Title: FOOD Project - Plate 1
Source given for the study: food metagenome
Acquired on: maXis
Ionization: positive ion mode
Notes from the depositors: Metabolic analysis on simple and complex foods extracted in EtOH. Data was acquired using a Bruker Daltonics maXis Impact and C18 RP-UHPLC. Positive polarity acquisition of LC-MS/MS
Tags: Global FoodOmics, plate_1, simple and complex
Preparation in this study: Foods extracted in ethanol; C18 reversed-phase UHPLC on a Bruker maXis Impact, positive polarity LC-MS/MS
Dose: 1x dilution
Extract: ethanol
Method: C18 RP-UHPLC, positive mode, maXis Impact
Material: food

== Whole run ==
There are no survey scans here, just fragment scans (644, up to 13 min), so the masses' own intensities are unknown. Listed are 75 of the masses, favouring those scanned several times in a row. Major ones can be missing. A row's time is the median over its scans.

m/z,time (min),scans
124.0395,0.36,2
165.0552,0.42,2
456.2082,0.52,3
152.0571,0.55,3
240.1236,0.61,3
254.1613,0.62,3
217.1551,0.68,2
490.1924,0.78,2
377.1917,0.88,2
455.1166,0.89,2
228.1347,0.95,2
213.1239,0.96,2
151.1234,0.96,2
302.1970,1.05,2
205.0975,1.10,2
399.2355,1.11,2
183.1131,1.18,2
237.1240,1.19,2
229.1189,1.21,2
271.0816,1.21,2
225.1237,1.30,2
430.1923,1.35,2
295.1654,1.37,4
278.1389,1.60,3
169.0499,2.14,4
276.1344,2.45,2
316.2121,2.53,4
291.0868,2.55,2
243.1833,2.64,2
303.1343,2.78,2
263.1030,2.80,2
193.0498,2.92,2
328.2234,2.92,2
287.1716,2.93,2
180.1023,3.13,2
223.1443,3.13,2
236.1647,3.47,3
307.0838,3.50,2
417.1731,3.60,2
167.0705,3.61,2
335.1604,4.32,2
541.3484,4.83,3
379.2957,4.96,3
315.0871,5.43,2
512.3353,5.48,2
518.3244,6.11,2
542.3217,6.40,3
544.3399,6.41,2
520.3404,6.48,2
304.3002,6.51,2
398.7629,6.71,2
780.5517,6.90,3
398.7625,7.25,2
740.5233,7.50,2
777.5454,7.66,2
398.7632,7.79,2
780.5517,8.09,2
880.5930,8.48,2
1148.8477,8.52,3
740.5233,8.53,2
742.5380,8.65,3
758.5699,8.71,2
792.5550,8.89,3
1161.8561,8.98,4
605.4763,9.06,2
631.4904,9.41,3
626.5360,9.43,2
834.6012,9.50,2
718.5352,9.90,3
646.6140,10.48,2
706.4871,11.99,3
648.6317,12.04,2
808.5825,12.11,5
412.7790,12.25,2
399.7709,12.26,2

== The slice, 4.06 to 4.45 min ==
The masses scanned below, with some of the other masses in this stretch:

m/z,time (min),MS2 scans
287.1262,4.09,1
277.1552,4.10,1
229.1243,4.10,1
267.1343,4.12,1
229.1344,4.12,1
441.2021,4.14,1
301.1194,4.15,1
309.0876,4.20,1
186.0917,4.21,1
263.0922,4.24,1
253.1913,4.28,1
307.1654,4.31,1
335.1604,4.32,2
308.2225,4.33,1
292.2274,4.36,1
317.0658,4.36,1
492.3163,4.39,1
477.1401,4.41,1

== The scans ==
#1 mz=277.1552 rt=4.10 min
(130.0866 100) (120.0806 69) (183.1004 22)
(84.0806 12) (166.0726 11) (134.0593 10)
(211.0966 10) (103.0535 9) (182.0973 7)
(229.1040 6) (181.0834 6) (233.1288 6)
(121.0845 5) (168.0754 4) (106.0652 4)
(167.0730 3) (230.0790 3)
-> Assigned product ions: 134.0593 C8H8NO+, 130.0866 C6H12NO2+, 120.0806 C8H10N+, 84.0806 C5H10N+. Tentative composition C15H21N2O3+.
Ranked candidates for C15H20N2O3 [M+H]+:
NC(Cc1ccccc1)C(=O)N1CCCCC1C(=O)O: 0.06
CC1(C(=O)O)CCCN1C(=O)C(N)Cc1ccccc1: 0.05
CC(C(=O)O)N1C(=O)C(Cc2ccccc2)NC1(C)C: 0.04
something else: 0.85

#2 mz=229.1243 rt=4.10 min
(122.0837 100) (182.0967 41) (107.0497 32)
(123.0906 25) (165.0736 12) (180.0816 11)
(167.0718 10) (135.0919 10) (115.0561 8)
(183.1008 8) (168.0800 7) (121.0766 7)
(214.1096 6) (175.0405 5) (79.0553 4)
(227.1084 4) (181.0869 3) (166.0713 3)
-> Small ions: 107.0497 C7H7O+. No formula scored well. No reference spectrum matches.

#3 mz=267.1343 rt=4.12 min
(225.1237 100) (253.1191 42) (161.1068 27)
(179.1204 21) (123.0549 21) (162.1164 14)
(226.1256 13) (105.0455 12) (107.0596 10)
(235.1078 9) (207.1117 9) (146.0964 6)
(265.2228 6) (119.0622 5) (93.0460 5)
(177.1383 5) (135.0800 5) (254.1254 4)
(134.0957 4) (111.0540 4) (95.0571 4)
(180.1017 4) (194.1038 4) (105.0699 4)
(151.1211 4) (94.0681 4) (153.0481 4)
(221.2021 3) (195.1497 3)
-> Fragment formulas: 253.1191 C12H17N2O4+, 225.1237 C11H17N2O3+. Ion C13H19N2O4+, likely [M+H]+ of C13H18N2O4; structure open. Likely class: Carboxylic acids and derivatives.
Ranked candidates for C13H18N2O4 [M+H]+:
COC(=O)c1cc(NC(CC(C)C)C(=O)O)ccn1: 0.20
COC(=O)c1ccc(NC(CC(C)C)C(=O)O)cn1 (in silico): 0.17
something else: 0.63

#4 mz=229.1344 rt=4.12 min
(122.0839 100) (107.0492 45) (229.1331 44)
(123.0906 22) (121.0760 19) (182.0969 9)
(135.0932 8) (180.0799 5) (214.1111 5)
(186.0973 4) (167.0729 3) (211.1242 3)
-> Assigned ions: 182.0969 C13H12N+, 121.0760 C7H9N2+, 107.0492 C7H7O+. Ion C14H17N2O+, likely [M+H]+ of C14H16N2O; structure open.

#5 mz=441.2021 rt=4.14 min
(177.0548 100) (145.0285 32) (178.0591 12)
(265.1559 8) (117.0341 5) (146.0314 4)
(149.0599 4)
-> Fragment formulas: 177.0548 C10H9O3+, 145.0285 C9H5O2+. Neutral formula C24H28N2O6 ([M+H]+); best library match Diferuloyl putrescine, SMILES COc1cc(C=CC(=O)NCCCCNC(=O)C=Cc2ccc(O)c(OC)c2)ccc1O.

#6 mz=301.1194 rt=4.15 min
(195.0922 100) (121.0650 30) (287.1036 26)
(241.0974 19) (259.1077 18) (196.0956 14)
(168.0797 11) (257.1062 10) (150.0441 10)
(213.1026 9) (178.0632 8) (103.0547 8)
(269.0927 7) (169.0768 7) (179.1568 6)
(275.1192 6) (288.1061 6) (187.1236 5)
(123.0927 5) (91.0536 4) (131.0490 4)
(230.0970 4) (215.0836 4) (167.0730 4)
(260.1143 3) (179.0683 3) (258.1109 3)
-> Fragments: 195.0922 C13H11N2+, 121.0650 C8H9O+. Ion C16H17N2O4+, likely [M+H]+ of C16H16N2O4; structure open.
Ranked candidates for C16H16N2O4 [M+H]+:
COC(=O)c1ccc(NC(Cc2ccccc2)C(=O)O)cn1 (in silico): 0.22
something else: 0.78

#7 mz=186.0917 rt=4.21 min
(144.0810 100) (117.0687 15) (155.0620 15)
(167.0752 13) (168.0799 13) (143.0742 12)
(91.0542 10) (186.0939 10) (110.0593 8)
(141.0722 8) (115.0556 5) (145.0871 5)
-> Neutral losses: C2H2O to 144.0810. Tentative composition C12H12NO+. The call may need more than this one scan.

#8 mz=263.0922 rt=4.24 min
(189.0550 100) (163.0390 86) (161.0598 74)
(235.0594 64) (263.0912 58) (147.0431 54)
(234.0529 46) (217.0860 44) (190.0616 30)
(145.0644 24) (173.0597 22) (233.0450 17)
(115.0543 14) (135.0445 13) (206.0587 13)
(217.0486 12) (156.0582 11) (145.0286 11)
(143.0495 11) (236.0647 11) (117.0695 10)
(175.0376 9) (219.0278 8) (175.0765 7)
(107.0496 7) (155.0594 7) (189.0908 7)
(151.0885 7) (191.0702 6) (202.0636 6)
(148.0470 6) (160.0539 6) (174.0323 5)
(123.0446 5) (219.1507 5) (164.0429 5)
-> Peaks explained: 235.0594 C12H11O5+, 189.0550 C11H9O3+, 163.0390 C9H7O3+, 161.0598 C10H9O2+. Ion C14H15O5+, likely [M+H]+ of C14H14O5; structure open.

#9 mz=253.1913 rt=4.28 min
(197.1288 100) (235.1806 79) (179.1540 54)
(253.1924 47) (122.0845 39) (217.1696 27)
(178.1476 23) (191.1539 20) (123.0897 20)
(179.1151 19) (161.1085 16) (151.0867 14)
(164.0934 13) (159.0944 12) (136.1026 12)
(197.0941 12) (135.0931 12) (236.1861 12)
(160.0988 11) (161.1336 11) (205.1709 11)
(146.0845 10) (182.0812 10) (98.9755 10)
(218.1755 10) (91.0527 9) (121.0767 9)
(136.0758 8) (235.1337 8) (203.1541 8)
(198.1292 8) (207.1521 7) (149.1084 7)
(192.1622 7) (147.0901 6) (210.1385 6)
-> Fragments: 235.1806 C14H23N2O+, 217.1696 C14H21N2+, 197.1288 C10H17N2O2+, 179.1540 C11H19N2+. Ion C14H25N2O2+, likely [M+H]+ of C14H24N2O2; structure open.

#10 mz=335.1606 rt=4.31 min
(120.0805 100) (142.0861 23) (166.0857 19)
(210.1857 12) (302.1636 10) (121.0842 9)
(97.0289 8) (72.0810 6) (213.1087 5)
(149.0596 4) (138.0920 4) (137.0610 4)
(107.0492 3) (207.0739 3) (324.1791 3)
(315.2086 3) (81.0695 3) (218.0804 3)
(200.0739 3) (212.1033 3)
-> Fragment formulas: 166.0857 C9H12NO2+, 149.0596 C9H9O2+, 142.0861 C7H12NO2+, 120.0805 C8H10N+, 97.0289 C5H5O2+, 72.0810 C4H10N+. Ion C17H23N2O5+, likely [M+H]+ of C17H22N2O5; structure open. Likely class: Carboxylic acids and derivatives.
Ranked candidates for C17H22N2O5 [M+H]+:
CC(=O)C(=O)NC(C(=O)NC(Cc1ccccc1)C(=O)O)C(C)C (in silico): 0.20
something else: 0.80

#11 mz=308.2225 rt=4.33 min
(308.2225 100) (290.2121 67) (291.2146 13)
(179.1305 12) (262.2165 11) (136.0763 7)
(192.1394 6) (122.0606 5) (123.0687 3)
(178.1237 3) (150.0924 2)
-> Assigned ions: 290.2121 C18H28NO2+, 262.2165 C17H28NO+. Ion C18H30NO3+, likely [M+H]+ of C18H29NO3; structure open. Likely class: Pyridines and derivatives.

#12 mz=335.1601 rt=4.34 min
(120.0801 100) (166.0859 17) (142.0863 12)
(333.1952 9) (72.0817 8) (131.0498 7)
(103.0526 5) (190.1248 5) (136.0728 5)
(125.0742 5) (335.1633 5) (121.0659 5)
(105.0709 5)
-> Assigned ions: 166.0859 C9H12NO2+, 120.0801 C8H10N+. Ion C17H23N2O5+, likely [M+H]+ of C17H22N2O5; structure open. Likely class: Carboxylic acids and derivatives.
Ranked candidates for C17H22N2O5 [M+H]+:
CC(=O)C(=O)NC(C(=O)NC(Cc1ccccc1)C(=O)O)C(C)C (in silico): 0.20
something else: 0.80

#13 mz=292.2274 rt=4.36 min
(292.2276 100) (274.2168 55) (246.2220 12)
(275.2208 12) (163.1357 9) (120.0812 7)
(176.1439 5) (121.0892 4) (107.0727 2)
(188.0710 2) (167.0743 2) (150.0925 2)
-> Fragment formulas: 274.2168 C18H28NO+, 246.2220 C17H28N+. Ion C18H30NO2+, likely [M+H]+ of C18H29NO2; structure open.

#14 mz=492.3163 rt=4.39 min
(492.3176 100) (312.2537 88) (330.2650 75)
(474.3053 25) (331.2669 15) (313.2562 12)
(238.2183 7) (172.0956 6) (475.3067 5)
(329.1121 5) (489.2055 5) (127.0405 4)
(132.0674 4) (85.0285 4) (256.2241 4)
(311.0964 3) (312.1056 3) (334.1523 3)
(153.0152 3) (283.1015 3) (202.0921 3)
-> Neutral losses: H2O to 474.3053, C6H10O5 to 330.2650, C6H12O6 to 312.2537. No formula scored well. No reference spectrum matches.

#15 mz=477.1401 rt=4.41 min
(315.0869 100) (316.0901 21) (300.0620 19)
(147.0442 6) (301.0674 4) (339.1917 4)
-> Neutral losses: C6H10O5 to 315.0869. No formula scored well. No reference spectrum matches.

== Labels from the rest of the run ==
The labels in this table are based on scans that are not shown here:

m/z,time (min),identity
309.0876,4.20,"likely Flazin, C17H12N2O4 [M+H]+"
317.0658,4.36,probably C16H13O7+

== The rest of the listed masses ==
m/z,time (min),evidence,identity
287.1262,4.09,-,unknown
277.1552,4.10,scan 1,tentatively C15H21N2O3+
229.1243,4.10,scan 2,unknown
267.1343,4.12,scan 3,probably C13H18N2O4 [M+H]+
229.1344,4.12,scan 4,probably C14H16N2O [M+H]+
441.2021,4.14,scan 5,"putatively Diferuloyl putrescine, C24H28N2O6 [M+H]+"
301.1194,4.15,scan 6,probably C16H16N2O4 [M+H]+
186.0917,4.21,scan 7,tentatively C12H12NO+
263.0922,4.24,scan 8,probably C14H14O5 [M+H]+
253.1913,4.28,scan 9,probably C14H24N2O2 [M+H]+
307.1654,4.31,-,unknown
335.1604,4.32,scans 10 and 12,probably C17H22N2O5 [M+H]+
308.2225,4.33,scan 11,probably C18H29NO3 [M+H]+
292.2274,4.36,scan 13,probably C18H29NO2 [M+H]+
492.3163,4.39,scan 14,unknown
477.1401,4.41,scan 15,unknown